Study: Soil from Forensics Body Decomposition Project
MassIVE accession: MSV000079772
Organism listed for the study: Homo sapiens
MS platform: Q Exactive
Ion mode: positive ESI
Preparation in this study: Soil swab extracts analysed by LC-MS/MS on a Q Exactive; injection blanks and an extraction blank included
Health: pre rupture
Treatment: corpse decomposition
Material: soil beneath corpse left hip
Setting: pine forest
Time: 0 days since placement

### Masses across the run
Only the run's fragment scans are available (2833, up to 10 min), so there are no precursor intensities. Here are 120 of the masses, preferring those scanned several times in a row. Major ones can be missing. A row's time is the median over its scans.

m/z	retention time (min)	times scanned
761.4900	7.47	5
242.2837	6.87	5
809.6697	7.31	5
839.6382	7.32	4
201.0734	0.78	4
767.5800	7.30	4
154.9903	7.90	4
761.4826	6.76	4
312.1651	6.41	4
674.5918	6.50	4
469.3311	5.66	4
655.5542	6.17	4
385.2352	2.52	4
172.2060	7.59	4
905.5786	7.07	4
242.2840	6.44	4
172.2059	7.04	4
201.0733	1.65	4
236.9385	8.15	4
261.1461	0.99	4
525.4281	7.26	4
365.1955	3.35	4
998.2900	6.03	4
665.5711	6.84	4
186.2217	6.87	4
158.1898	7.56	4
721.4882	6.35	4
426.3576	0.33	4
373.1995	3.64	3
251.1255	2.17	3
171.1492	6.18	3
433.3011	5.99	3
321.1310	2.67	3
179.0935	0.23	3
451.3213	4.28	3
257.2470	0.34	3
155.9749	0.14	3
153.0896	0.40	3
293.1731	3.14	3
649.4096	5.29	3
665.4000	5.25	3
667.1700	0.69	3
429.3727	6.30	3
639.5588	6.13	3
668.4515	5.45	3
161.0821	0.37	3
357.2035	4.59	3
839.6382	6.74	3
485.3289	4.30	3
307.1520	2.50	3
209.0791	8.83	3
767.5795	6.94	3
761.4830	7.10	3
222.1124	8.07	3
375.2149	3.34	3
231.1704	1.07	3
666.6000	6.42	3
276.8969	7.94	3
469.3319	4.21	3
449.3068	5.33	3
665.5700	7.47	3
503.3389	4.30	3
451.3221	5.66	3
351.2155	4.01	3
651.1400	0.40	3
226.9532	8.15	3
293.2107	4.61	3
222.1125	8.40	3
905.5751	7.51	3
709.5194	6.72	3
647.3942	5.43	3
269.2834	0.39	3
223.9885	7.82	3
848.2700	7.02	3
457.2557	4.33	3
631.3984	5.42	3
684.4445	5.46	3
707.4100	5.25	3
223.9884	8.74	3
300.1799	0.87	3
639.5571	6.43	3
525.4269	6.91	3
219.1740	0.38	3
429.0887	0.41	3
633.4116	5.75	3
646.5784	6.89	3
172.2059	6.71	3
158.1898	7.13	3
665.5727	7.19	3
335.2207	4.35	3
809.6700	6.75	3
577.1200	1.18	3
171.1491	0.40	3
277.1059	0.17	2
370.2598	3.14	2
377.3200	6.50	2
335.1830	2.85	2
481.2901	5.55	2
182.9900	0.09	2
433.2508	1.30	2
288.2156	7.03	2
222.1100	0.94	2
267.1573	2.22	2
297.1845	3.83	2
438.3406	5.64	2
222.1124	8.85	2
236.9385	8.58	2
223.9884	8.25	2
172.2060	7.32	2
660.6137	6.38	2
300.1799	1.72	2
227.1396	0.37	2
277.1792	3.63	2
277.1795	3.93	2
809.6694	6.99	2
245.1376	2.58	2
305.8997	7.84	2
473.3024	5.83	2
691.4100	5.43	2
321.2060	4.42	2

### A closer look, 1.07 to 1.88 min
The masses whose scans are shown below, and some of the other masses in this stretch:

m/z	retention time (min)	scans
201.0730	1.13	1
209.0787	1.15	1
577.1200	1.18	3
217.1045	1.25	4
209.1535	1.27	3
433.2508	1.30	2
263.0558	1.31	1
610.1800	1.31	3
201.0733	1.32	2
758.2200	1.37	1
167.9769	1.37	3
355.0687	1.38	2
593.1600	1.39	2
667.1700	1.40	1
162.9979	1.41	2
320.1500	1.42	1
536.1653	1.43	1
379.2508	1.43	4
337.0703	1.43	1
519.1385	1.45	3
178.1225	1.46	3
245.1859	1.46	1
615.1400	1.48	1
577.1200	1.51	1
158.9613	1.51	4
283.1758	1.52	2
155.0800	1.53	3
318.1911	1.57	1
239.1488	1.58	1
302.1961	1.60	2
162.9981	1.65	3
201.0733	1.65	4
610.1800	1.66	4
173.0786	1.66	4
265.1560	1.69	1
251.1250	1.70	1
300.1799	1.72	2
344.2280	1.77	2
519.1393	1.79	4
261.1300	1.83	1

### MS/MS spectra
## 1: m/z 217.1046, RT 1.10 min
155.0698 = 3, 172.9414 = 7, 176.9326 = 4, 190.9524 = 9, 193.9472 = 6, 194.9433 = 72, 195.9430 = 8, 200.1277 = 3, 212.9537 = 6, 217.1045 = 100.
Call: Likely inorganic or metal-containing ion. This scan alone may not settle the call.

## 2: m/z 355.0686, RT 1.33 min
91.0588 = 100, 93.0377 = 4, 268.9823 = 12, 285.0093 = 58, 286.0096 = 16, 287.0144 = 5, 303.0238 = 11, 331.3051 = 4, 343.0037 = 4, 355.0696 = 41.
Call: Likely siloxane background ion.

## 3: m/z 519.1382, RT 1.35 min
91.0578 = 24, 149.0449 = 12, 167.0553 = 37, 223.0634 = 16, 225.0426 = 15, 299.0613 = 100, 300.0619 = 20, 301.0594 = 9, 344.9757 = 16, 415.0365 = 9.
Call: Likely siloxane background ion.

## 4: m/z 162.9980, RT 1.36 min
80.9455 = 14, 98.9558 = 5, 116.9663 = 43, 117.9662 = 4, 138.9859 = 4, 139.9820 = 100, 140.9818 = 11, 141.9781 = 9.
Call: Likely inorganic or metal-containing ion.

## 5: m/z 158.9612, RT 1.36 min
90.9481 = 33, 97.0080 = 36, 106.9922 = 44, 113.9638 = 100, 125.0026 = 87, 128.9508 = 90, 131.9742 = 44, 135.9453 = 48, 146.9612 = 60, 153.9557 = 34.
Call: Likely inorganic or metal-containing ion.

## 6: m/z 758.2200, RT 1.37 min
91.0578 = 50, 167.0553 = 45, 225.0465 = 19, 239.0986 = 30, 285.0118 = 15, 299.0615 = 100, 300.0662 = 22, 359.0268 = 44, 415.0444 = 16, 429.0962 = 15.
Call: Likely siloxane background ion.

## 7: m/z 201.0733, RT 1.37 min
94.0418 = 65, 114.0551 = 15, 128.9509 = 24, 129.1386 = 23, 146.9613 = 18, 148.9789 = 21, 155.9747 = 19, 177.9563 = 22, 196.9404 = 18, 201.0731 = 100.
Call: Not annotated.

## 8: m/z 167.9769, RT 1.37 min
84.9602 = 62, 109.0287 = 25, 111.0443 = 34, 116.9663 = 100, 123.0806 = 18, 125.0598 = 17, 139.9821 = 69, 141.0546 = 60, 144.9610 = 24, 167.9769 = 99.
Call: Likely inorganic or metal-containing ion.

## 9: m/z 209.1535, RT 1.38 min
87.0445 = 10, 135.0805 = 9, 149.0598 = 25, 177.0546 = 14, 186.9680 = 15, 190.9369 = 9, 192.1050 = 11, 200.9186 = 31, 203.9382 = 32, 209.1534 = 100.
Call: Low-mass fragments fit 135.0805 C9H11O+, 87.0445 C4H7O2+.

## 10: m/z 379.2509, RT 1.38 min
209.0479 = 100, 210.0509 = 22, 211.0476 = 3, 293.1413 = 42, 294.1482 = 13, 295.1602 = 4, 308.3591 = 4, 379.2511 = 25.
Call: Formula candidates: C19H39O5S+ 0.48.

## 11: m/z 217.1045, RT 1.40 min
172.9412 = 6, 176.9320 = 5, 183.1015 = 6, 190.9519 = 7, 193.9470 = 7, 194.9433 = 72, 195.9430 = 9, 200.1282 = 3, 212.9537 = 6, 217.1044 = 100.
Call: Likely inorganic or metal-containing ion. This scan alone may not settle the call.

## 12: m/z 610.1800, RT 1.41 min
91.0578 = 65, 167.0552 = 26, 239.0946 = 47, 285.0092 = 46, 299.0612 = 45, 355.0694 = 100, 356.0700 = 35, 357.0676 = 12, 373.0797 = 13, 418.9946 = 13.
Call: Likely siloxane background ion.

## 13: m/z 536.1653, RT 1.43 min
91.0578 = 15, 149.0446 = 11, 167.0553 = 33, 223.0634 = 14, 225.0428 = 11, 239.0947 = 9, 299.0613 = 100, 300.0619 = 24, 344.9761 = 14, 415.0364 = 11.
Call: Likely siloxane background ion.

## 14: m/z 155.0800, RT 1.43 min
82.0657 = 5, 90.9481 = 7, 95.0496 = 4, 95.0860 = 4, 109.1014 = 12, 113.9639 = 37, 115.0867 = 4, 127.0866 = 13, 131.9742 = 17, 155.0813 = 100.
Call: Low-mass fragments fit 115.0867 C5H11N2O+, 95.0496 C6H7O+.

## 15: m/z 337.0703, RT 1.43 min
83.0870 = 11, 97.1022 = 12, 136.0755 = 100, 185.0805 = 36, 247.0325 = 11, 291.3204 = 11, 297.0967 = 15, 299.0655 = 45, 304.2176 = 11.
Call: Formula candidates: C11H17N2O8S+ 0.10.

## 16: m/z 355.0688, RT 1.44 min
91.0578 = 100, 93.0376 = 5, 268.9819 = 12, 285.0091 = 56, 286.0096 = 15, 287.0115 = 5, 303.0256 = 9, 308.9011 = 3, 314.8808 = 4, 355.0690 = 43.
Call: Likely siloxane background ion.

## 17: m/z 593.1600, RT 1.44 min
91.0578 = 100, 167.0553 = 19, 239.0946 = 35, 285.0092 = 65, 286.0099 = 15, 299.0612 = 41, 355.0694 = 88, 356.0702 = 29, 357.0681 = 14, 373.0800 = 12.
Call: Likely siloxane background ion.

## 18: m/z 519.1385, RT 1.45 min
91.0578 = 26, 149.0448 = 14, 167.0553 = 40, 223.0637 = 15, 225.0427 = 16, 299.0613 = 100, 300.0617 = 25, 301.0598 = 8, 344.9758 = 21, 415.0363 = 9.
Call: Likely siloxane background ion.

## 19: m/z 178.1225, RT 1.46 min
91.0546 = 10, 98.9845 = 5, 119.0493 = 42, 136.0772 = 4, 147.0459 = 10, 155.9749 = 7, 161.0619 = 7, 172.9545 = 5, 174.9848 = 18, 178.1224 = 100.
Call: The ion is C11H16NO+.

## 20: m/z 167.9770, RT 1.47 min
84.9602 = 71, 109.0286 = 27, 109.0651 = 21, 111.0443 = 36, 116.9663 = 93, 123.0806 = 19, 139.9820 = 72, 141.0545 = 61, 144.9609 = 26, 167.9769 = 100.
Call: Likely inorganic or metal-containing ion.

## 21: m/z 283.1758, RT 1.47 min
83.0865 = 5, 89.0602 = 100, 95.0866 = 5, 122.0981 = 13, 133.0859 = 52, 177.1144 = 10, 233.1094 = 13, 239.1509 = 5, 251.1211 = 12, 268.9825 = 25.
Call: Tentatively Hexaethylene glycol, OCCOCCOCCOCCOCCOCCO (C12H26O7, [M+H]+).
Structure candidates for C12H26O7 [M+H]+, most likely first: Hexaethylene glycol, OCCOCCOCCOCCOCCOCCO, p=58%; other, p=42%
Assigned peaks: 83.0865 C6H11+; 89.0602 C4H9O2+; 95.0866 C7H11+

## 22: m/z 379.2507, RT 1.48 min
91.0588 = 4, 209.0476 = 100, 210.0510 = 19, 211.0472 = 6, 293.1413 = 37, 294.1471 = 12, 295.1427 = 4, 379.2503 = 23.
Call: Formula candidates: C19H39O5S+ 0.13.

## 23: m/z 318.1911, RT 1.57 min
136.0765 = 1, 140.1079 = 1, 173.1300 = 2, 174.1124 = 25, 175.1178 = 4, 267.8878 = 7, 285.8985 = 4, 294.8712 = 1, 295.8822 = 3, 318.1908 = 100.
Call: C15H28NO6+; most likely C15H27NO6 as [M+H]+. No structure assigned. This scan alone may not settle the call.
Structure candidates for C15H27NO6 [M+H]+, most likely first: CC(C)C(O)(C(=O)OCC1CC[N+]2([O-])CCC(O)C12)C(C)O, p=25%; CC(C)C(O)(C(=O)OC1CC[N+]2([O-])CCC(CO)C12)C(C)O, p=18%; other, p=57%
Assigned peaks: 136.0765 C8H10NO+; 140.1079 C8H14NO+; 174.1124 C8H16NO3+; 318.1908 C15H28NO6+ (precursor)

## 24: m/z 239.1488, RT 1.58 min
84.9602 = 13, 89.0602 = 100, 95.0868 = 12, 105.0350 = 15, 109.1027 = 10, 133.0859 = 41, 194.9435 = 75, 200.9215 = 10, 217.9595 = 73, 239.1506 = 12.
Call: Tentatively pentaethylene glycol, OCCOCCOCCOCCOCCO (C10H22O6, [M+H]+).

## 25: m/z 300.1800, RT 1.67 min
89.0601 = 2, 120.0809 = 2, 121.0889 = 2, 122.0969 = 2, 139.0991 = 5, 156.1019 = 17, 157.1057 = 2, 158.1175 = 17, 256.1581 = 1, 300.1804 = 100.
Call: The ion is C15H26NO5+.
Assigned peaks: 89.0601 C4H9O2+; 120.0809 C8H10N+; 122.0969 C8H12N+; 156.1019 C8H14NO2+; 158.1175 C8H16NO2+; 300.1804 C15H26NO5+ (precursor)

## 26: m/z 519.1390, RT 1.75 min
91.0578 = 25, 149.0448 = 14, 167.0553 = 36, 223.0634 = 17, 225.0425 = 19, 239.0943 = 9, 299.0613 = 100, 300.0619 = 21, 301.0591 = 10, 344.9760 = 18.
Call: Likely siloxane background ion.

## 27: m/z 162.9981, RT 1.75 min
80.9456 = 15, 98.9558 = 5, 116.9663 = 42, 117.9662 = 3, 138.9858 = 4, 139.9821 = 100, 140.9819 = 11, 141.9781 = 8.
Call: Likely inorganic or metal-containing ion.

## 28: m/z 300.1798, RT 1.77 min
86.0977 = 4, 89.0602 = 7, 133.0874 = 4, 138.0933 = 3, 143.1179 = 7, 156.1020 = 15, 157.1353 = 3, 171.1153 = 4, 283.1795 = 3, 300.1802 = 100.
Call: Tentative composition C15H26NO5+.

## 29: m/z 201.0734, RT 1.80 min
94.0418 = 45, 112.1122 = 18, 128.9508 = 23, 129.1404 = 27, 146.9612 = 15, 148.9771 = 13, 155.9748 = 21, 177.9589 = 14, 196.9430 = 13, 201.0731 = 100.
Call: No confident match or formula.

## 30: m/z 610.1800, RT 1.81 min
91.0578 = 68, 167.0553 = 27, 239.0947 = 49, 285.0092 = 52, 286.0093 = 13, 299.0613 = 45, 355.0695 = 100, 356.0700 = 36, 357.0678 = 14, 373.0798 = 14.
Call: Likely siloxane background ion.

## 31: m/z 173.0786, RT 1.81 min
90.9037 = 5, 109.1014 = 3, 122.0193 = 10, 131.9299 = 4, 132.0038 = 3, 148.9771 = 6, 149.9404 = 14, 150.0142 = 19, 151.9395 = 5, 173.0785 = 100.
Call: Tentative composition C6H14NaO4+. The call may need more than this one scan.

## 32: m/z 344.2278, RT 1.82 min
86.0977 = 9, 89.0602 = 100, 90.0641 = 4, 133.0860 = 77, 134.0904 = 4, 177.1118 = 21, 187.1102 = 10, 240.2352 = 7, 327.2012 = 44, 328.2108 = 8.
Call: heptaethylene glycol, OCCOCCOCCOCCOCCOCCOCCO; C14H30O8, [M+NH4]+. No standard was run.
Structure candidates for C14H30O8 [M+NH4]+, most likely first: heptaethylene glycol, OCCOCCOCCOCCOCCOCCOCCO, p=94%; other, p=6%
Assigned peaks: 89.0602 C4H9O2+ (*CCOCCO); 177.1118 C8H17O4+ (*CCOCCOCCOCCO); 327.2012 C14H31O8+

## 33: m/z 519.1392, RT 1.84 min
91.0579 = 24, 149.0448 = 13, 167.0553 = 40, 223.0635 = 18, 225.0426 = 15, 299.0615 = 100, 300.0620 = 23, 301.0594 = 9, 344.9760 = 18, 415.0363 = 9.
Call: Likely siloxane background ion.

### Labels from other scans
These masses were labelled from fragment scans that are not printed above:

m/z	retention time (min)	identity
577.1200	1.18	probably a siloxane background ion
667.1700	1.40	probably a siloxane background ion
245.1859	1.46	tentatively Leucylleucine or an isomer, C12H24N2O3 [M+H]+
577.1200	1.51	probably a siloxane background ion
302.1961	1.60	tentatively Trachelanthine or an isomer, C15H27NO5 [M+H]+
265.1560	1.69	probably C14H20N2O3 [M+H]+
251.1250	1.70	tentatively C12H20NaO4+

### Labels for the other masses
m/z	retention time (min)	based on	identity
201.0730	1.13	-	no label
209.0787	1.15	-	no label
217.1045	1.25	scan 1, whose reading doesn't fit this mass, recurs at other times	no label (perhaps background, or a peak's tail)
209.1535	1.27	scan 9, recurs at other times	no label (perhaps background, or a peak's tail)
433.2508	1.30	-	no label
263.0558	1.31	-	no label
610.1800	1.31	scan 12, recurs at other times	probably a siloxane background ion (perhaps background, or a peak's tail)
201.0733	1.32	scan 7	no label
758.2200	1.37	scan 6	probably a siloxane background ion
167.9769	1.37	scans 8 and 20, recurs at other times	probably an inorganic or metal-containing ion (perhaps background, or a peak's tail)
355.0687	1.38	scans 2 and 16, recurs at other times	probably a siloxane background ion (perhaps background, or a peak's tail)
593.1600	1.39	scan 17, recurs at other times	probably a siloxane background ion (perhaps background, or a peak's tail)
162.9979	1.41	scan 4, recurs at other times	probably an inorganic or metal-containing ion (perhaps background, or a peak's tail)
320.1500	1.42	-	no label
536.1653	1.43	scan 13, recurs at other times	probably a siloxane background ion (perhaps background, or a peak's tail)
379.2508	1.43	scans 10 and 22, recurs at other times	no label (perhaps background, or a peak's tail)
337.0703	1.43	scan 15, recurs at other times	no label (perhaps background, or a peak's tail)
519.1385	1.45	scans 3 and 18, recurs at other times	probably a siloxane background ion (perhaps background, or a peak's tail)
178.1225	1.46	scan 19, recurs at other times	probably C11H16NO+ (perhaps background, or a peak's tail)
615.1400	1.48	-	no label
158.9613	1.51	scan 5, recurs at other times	probably an inorganic or metal-containing ion (perhaps background, or a peak's tail)
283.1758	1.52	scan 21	tentatively Hexaethylene glycol, C12H26O7 [M+H]+, usually a lab contaminant
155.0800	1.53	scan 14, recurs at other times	no label (perhaps background, or a peak's tail)
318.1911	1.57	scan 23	probably C15H27NO6 [M+H]+
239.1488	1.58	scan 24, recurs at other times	tentatively pentaethylene glycol, C10H22O6 [M+H]+, usually a lab contaminant (perhaps background, or a peak's tail)
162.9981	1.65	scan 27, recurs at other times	probably an inorganic or metal-containing ion (perhaps background, or a peak's tail)
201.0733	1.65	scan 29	no label
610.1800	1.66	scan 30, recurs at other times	probably a siloxane background ion (perhaps background, or a peak's tail)
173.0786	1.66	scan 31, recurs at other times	tentatively C6H14NaO4+ (perhaps background, or a peak's tail)
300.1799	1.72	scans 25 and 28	C15H26NO5+
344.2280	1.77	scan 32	heptaethylene glycol, C14H30O8 [M+NH4]+, usually a lab contaminant
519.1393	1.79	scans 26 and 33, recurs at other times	probably a siloxane background ion (perhaps background, or a peak's tail)
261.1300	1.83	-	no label